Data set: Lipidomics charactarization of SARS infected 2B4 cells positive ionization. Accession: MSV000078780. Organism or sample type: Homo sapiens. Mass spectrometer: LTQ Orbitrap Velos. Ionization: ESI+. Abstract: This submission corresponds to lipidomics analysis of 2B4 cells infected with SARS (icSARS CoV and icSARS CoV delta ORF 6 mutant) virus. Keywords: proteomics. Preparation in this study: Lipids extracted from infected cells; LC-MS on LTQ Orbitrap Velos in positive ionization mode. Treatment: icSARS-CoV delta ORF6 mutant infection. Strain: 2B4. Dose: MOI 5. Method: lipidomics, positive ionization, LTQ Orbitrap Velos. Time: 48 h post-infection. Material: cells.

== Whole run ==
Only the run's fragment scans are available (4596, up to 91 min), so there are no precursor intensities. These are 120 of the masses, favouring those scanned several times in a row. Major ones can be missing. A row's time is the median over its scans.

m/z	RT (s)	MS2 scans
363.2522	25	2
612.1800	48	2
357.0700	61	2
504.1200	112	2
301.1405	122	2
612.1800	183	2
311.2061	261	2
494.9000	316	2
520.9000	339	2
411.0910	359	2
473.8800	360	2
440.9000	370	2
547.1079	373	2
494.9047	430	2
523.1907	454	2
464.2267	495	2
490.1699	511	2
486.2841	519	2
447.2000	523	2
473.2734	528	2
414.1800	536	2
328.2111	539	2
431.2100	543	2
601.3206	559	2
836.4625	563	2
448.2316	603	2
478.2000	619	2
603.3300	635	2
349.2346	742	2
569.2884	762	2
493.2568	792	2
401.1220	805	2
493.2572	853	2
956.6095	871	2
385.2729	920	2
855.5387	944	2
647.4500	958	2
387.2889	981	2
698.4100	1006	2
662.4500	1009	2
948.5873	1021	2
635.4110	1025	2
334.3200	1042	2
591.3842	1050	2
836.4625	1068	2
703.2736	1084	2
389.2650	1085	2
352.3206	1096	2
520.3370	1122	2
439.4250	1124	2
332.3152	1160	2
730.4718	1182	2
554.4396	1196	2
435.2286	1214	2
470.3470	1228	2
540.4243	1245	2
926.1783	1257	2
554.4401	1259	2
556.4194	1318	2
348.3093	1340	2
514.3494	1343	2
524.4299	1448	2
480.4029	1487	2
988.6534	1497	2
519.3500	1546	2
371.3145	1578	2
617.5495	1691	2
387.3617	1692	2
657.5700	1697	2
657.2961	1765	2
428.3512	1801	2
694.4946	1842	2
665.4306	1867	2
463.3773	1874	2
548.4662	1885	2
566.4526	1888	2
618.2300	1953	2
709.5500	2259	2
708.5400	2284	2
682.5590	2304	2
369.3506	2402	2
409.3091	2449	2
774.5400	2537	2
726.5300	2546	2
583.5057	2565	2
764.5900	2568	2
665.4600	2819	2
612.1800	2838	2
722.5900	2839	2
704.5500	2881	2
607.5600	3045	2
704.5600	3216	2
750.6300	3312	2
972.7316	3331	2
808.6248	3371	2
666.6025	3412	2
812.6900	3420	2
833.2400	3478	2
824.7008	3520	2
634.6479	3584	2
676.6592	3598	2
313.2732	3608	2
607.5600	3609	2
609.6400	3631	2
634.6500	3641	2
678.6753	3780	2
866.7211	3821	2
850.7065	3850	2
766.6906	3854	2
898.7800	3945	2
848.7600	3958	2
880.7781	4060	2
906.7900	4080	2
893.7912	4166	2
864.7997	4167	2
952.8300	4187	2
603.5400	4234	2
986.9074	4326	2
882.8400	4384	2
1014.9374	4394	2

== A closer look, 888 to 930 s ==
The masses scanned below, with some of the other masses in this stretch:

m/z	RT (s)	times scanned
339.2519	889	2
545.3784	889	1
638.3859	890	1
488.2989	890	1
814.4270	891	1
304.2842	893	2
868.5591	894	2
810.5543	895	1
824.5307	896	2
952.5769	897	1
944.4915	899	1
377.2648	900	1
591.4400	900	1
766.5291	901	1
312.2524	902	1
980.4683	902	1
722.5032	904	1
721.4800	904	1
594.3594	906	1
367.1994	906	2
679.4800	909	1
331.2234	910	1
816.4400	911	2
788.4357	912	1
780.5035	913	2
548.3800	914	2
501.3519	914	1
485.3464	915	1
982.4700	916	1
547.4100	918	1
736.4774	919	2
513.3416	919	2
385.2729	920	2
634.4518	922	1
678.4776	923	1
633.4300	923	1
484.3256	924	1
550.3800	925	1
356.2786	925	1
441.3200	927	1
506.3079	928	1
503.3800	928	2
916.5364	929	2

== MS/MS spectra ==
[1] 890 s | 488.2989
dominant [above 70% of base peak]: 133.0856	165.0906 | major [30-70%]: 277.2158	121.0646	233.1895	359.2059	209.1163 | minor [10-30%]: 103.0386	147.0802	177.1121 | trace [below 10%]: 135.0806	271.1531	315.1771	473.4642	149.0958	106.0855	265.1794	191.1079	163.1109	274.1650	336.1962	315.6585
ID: By mass alone: 149.0958 C10H13O+, 135.0806 C9H11O+, 121.0646 C8H9O+, 103.0386 C4H7O3+.

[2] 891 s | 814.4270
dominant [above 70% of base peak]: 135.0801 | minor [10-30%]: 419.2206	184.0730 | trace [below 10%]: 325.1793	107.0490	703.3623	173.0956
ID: [M+NH4]+ of C51H56O8, probably CC(C)(c1ccc(O)cc1)c1ccc(OCC(O)COc2ccc(C(C)(C)c3ccc(OCC(O)COc4ccc(C(C)(C)c5ccc(O)cc5)cc4)cc3)cc2)cc1. (p = 0.72).
Chance of each structure for C51H56O8 [M+NH4]+:
  CC(C)(c1ccc(O)cc1)c1ccc(OCC(O)COc2ccc(C(C)(C)c3ccc(OCC(O)COc4ccc(C(C)(C)c5ccc(O)cc5)cc4)cc3)cc2)cc1 72%
  something else 28%
Annotated peaks:
  107.0490 = C7H7O+
  135.0801 = C9H11O+
  325.1793 = C21H25O3+
  419.2206 = C27H31O4+

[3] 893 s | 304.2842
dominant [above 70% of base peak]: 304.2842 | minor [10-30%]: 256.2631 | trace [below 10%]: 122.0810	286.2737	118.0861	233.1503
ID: Tentatively N,N-bis(2-hydroxyethyl)tridecan-1-amine oxide, CCCCCCCCCCCCC[N+]([O-])(CCO)CCO or a related isomer (C17H37NO3, [M+H]+). (p = 0.52). Likely class: Organonitrogen compounds.
Chance of each structure for C17H37NO3 [M+H]+:
  N,N-bis(2-hydroxyethyl)tridecan-1-amine oxide, CCCCCCCCCCCCC[N+]([O-])(CCO)CCO 39%
  something else 61%
Annotated peaks:
  118.0861 = C5H12NO2+
  122.0810 = C4H12NO3+
  256.2631 = C16H34NO+
  286.2737 = C17H36NO2+
  304.2842 = C17H38NO3+ precursor

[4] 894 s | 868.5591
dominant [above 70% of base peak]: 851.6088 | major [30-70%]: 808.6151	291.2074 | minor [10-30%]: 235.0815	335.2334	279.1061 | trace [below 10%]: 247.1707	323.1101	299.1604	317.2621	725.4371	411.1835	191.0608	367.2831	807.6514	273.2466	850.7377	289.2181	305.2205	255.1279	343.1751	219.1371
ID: Ion formula C43H82NO16+; adduct and structure open. A better scan would help confirm this. Some main peaks are unassigned, so the spectrum may be mixed.

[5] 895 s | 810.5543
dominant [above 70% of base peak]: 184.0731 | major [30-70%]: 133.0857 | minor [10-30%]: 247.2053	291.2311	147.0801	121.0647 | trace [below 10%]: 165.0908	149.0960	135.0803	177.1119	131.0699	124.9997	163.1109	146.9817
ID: By mass alone: 149.0960 C10H13O+, 135.0803 C9H11O+, 133.0857 C6H13O3+, 121.0647 C8H9O+.

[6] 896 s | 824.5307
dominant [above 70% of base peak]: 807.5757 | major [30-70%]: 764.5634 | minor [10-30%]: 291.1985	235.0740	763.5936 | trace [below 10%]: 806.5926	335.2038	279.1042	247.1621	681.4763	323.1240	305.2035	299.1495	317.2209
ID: Ion formula C41H78NO15+; adduct and structure open. A better scan would help confirm this. Some main peaks are unassigned, so the spectrum may be mixed.

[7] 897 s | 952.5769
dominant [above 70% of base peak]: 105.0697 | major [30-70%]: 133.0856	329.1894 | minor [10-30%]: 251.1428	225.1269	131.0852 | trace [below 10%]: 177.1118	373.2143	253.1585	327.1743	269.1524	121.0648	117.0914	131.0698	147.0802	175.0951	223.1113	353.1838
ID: By mass alone: 131.0852 C10H11+, 105.0697 C8H9+.

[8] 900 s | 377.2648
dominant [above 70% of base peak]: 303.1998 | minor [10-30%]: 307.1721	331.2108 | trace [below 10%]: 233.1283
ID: Best ion formula, uncertain: C21H38NaO4+. A better scan would help confirm this. Some main peaks are unassigned, so the spectrum may be mixed.

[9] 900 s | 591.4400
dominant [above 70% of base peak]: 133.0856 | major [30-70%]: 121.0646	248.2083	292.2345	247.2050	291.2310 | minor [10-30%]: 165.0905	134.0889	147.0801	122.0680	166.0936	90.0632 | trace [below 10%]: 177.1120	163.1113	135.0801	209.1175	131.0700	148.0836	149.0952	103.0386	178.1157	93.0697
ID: By mass alone: 131.0700 C6H11O3+, 121.0646 C8H9O+.

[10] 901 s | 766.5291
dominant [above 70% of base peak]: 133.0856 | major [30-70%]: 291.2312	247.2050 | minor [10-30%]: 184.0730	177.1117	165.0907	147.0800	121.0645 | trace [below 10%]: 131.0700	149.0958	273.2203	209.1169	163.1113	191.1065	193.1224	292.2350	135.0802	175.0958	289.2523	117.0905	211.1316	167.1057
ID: Tentatively CCCCCCCCCc1ccc(OCCOCCOCCOCCOCCOCCOCCOCCOCCOCCOCCOCCO)cc1 or a related isomer (C39H72O13, [M+NH4]+). (p = 0.53).
Chance of each structure for C39H72O13 [M+NH4]+:
  CCCCCCCCCc1ccc(OCCOCCOCCOCCOCCOCCOCCOCCOCCOCCOCCOCCO)cc1 32%
  CCC(C)CCC(CC)c1ccc(OCCOCCOCCOCCOCCOCCOCCOCCOCCOCCOCCOCCO)cc1 4%
  CCCCCCC(C)(C)c1ccc(OCCOCCOCCOCCOCCOCCOCCOCCOCCOCCOCCOCCO)cc1 3%
  something else 61%
Annotated peaks:
  121.0645 = C8H9O+
  131.0700 = C6H11O3+
  133.0856 = C6H13O3+
  135.0802 = C9H11O+
  147.0800 = C10H11O+
  149.0958 = C10H13O+
  163.1113 = C11H15O+
  165.0907 = C10H13O2+
  175.0958 = C8H15O4+
  177.1117 = C8H17O4+
  191.1065 = C12H15O2+
  193.1224 = C12H17O2+
  209.1169 = C12H17O3+
  247.2050 = C17H27O+
  273.2203 = C19H29O+
  289.2523 = C20H33O+
  291.2312 = C19H31O2+

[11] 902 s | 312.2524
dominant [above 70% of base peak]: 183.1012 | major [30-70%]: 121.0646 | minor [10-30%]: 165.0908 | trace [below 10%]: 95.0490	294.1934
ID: [M+NH4]+ of C18H30O3, probably NP-40, CC(C)(C)CC(C)(C)c1ccc(OCCOCCO)cc1. (p = 0.76).
Chance of each structure for C18H30O3 [M+NH4]+:
  NP-40, CC(C)(C)CC(C)(C)c1ccc(OCCOCCO)cc1 76%
  something else 24%
Annotated peaks:
  95.0490 = C6H7O+
  121.0646 = C8H9O+
  165.0908 = C10H13O2+
  183.1012 = C10H15O3+

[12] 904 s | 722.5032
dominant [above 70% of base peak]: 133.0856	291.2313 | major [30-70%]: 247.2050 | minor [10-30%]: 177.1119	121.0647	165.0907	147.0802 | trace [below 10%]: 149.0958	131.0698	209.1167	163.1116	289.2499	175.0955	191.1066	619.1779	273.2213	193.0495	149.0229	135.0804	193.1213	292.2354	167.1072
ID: Tentatively CCCCCCCCCc1ccc(OCCOCCOCCOCCOCCOCCOCCOCCOCCOCCOCCO)cc1 or a related isomer (C37H68O12, [M+NH4]+). (p = 0.53). Likely class: Phenol ethers.
Chance of each structure for C37H68O12 [M+NH4]+:
  CCCCCCCCCc1ccc(OCCOCCOCCOCCOCCOCCOCCOCCOCCOCCOCCO)cc1 39%
  CCCCCCC(C)(C)c1ccc(OCCOCCOCCOCCOCCOCCOCCOCCOCCOCCOCCO)cc1 5%
  CCC(C)CCC(CC)c1ccc(OCCOCCOCCOCCOCCOCCOCCOCCOCCOCCOCCO)cc1 5%
  CCCCCC(C)(CC)c1ccc(OCCOCCOCCOCCOCCOCCOCCOCCOCCOCCOCCO)cc1 4%
  something else 47%
Annotated peaks:
  121.0647 = C8H9O+
  131.0698 = C6H11O3+
  133.0856 = C6H13O3+
  147.0802 = C10H11O+
  149.0958 = C10H13O+
  163.1116 = C11H15O+
  165.0907 = C10H13O2+
  175.0955 = C8H15O4+
  177.1119 = C8H17O4+
  191.1066 = C12H15O2+
  209.1167 = C12H17O3+
  247.2050 = C17H27O+
  291.2313 = C19H31O2+

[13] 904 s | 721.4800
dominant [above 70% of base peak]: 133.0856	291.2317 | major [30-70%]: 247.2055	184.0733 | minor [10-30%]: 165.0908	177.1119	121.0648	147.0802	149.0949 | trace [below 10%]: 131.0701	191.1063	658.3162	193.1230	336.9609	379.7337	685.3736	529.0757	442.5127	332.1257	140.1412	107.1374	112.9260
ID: By mass alone: 131.0701 C6H11O3+, 121.0648 C8H9O+. Tentative formulas, best first: C48H65O5+, score 0.33.

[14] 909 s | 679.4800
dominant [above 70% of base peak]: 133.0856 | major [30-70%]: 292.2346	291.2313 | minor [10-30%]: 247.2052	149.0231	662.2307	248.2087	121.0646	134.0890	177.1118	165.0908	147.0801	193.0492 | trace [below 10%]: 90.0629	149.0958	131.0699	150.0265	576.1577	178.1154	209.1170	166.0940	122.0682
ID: By mass alone: 121.0646 C8H9O+.

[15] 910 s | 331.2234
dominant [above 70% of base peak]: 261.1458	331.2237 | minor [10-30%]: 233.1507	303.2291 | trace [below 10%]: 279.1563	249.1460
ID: Mass differences fit CO to 303.2291. Tentative formulas, best first: C19H32NaO3+, score 0.41.

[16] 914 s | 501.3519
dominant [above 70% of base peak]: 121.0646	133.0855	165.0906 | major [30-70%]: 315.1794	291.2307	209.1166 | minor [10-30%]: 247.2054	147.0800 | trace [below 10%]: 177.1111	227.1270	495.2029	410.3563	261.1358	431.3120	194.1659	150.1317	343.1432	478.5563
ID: By mass alone: 121.0646 C8H9O+. Tentative formulas, best first: C26H49N2O7+, score 0.37.

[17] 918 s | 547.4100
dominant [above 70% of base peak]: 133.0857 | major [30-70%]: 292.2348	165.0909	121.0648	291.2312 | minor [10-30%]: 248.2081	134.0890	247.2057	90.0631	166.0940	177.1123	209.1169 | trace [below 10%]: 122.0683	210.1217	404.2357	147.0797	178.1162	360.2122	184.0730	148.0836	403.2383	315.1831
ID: By mass alone: 133.0857 C6H13O3+, 121.0648 C8H9O+. Tentative formulas, best first: C32H55N2O5+, score 0.21.

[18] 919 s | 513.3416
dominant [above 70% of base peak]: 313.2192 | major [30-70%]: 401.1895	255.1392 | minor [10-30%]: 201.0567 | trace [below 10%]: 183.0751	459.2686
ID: Best ion formula, uncertain: C28H49O8+. A better scan would help confirm this.

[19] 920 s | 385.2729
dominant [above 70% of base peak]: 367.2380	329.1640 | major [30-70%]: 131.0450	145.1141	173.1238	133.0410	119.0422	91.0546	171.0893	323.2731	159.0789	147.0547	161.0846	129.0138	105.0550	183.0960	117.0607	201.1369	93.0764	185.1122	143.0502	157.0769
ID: Best ion formula, uncertain: C25H37O3+. Some main peaks are unassigned, so the spectrum may be mixed.

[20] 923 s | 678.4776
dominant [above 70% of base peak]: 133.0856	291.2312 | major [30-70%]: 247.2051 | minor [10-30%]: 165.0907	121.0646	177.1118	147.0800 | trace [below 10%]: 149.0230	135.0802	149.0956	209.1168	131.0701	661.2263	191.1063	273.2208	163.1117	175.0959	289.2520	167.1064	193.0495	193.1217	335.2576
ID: Tentatively CCCCCCCCCc1ccc(OCCOCCOCCOCCOCCOCCOCCOCCOCCOCCO)cc1 or a related isomer (C35H64O11, [M+NH4]+). (p = 0.53). Likely class: Phenol ethers.
Chance of each structure for C35H64O11 [M+NH4]+:
  CCCCCCCCCc1ccc(OCCOCCOCCOCCOCCOCCOCCOCCOCCOCCO)cc1 34%
  CC(C)CC(C)CC(C)c1ccc(OCCOCCOCCOCCOCCOCCOCCOCCOCCOCCO)cc1 6%
  CCC(C)CCC(CC)c1ccc(OCCOCCOCCOCCOCCOCCOCCOCCOCCOCCO)cc1 6%
  CCCCCCC(C)(C)c1ccc(OCCOCCOCCOCCOCCOCCOCCOCCOCCOCCO)cc1 4%
  CC(C)CCCCCCc1ccc(OCCOCCOCCOCCOCCOCCOCCOCCOCCOCCO)cc1 3%
  something else 47%
Annotated peaks:
  121.0646 = C8H9O+
  131.0701 = C6H11O3+
  133.0856 = C6H13O3+
  135.0802 = C9H11O+
  147.0800 = C10H11O+
  149.0230 = C8H5O3+
  149.0956 = C10H13O+
  163.1117 = C11H15O+
  165.0907 = C10H13O2+
  167.1064 = C10H15O2+
  175.0959 = C8H15O4+
  177.1118 = C8H17O4+
  191.1063 = C12H15O2+
  193.0495 = C10H9O4+
  209.1168 = C12H17O3+
  247.2051 = C17H27O+
  273.2208 = C19H29O+
  289.2520 = C20H33O+
  291.2312 = C19H31O2+

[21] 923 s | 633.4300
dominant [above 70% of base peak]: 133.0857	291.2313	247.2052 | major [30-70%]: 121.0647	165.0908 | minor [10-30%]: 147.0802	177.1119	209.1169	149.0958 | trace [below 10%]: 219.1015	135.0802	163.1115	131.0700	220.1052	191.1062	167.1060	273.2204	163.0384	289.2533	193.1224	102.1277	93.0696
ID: Best ion formula, uncertain: C32H61N2O10+. (p = 0.57).
Chance of each structure for C32H57NO10 [M+NH4]+:
  CCCCCCCCCc1ccc(OCCOCCOCCOCCOCCOCCOCCOCCOC(N)=O)cc1 (in silico) 18%
  something else 82%
Annotated peaks:
  121.0647 = C8H9O+
  131.0700 = C6H11O3+
  133.0857 = C6H13O3+
  135.0802 = C9H11O+
  147.0802 = C10H11O+
  149.0958 = C10H13O+
  163.1115 = C11H15O+
  165.0908 = C10H13O2+
  177.1119 = C8H17O4+
  191.1062 = C12H15O2+
  209.1169 = C12H17O3+
  219.1015 = C13H15O3+
  247.2052 = C17H27O+
  291.2313 = C19H31O2+

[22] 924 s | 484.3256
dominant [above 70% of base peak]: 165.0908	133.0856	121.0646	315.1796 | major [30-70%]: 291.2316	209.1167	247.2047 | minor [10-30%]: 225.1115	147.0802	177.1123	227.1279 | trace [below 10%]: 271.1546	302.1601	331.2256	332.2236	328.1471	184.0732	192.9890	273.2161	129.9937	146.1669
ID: Tentative formulas, best first: C26H46NO7+, score 0.75. Assuming C26H46NO7+: fragments: 315.1796 C16H27O6+, 302.1601 C14H24NO6+, 291.2316 C19H31O2+, 271.1546 C14H23O5+, 247.2047 C17H27O+, 227.1279 C12H19O4+, 225.1115 C12H17O4+, 209.1167 C12H17O3+, 165.0908 C10H13O2+, 147.0802 C10H11O+, 121.0646 C8H9O+.

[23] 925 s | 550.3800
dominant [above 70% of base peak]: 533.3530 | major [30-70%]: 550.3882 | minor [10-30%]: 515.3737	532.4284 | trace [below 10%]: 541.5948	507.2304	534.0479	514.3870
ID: Mass differences fit NH3 to 533.3530. Tentative formulas, best first: C35H53NO2P+, score 0.08.

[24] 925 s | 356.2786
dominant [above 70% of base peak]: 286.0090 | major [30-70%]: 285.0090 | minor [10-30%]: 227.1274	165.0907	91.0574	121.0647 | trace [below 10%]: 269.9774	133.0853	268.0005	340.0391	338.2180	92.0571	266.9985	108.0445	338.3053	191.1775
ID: Ion formula C20H38NO4+; adduct and structure open. A better scan would help confirm this.

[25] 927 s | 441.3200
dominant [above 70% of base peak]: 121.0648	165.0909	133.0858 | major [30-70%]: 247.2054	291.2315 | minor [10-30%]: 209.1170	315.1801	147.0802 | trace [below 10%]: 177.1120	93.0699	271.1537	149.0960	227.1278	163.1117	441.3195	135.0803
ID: Tentatively CCCCCCCCCc1ccc(OCCOCCOCCOCCOCCO)cc1 or a related isomer (C25H44O6, [M+H]+). (p = 0.52).
Chance of each structure for C25H44O6 [M+H]+:
  CCCCCCCCCc1ccc(OCCOCCOCCOCCOCCO)cc1 12%
  CCCCCCC(C)(C)c1ccc(OCCOCCOCCOCCOCCO)cc1 9%
  CCC(C)CCC(CC)c1ccc(OCCOCCOCCOCCOCCO)cc1 4%
  something else 75%
Annotated peaks:
  93.0699 = C7H9+
  121.0648 = C8H9O+
  147.0802 = C10H11O+
  149.0960 = C10H13O+
  165.0909 = C10H13O2+
  209.1170 = C12H17O3+
  247.2054 = C17H27O+
  271.1537 = C14H23O5+
  291.2315 = C19H31O2+
  315.1801 = C16H27O6+
  441.3195 = C25H45O6+ precursor

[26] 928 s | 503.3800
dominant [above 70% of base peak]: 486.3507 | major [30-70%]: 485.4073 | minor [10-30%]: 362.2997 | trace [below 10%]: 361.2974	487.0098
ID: Best ion formula, uncertain: C30H51N2O4+. A better scan would help confirm this.

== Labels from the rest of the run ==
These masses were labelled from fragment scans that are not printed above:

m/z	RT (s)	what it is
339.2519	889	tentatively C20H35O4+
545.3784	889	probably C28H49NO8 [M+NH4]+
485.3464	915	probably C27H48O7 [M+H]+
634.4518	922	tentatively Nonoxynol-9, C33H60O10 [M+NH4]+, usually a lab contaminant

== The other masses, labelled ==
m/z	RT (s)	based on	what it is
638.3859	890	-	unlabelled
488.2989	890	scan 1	unlabelled
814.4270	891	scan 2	likely CC(C)(c1ccc(O)cc1)c1ccc(OCC(O)COc2ccc(C(C)(C)c3ccc(OCC(O)COc4ccc(C(C)(C)c5ccc(O)cc5)cc4)cc3)cc2)cc1, C51H56O8 [M+NH4]+, usually a lab contaminant
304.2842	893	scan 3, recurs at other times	tentatively N,N-bis(2-hydroxyethyl)tridecan-1-amine oxide or an isomer, C17H37NO3 [M+H]+, usually a lab contaminant (perhaps background, or a peak's tail)
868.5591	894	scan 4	probably C43H82NO16+ (the spectrum may be mixed), in a PEG-type series, so probably a contaminant
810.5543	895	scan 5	unlabelled
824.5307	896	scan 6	probably C41H78NO15+ (the spectrum may be mixed), in a PEG-type series, so probably a contaminant
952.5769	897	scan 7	unlabelled
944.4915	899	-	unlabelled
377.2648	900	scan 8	tentatively C21H38NaO4+ (the spectrum may be mixed)
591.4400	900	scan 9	unlabelled
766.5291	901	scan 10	tentatively CCCCCCCCCc1ccc(OCCOCCOCCOCCOCCOCCOCCOCCOCCOCCOCCOCCO)cc1 or an isomer, C39H72O13 [M+NH4]+, usually a lab contaminant
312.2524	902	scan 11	likely NP-40, C18H30O3 [M+NH4]+, usually a lab contaminant
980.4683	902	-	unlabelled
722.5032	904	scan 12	tentatively CCCCCCCCCc1ccc(OCCOCCOCCOCCOCCOCCOCCOCCOCCOCCOCCO)cc1 or an isomer, C37H68O12 [M+NH4]+, usually a lab contaminant
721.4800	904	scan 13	unlabelled
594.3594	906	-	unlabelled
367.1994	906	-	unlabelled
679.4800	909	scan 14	unlabelled
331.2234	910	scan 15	unlabelled
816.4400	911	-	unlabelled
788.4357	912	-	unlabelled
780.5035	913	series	likely an ethoxylated polymer, in a series 44.026 Da apart in neutral mass
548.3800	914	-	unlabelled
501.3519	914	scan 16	unlabelled
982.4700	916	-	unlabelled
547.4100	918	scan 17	unlabelled
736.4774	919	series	likely an ethoxylated polymer, in a series 44.026 Da apart in neutral mass
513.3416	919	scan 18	tentatively C28H49O8+
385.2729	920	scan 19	tentatively C25H37O3+ (the spectrum may be mixed)
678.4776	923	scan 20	tentatively CCCCCCCCCc1ccc(OCCOCCOCCOCCOCCOCCOCCOCCOCCOCCO)cc1 or an isomer, C35H64O11 [M+NH4]+, usually a lab contaminant
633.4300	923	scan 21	tentatively C32H61N2O10+
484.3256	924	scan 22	unlabelled
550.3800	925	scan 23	unlabelled
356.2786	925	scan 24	probably C20H38NO4+
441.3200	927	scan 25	tentatively CCCCCCCCCc1ccc(OCCOCCOCCOCCOCCO)cc1 or an isomer, C25H44O6 [M+H]+, usually a lab contaminant
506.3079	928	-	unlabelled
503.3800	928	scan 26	tentatively C30H51N2O4+
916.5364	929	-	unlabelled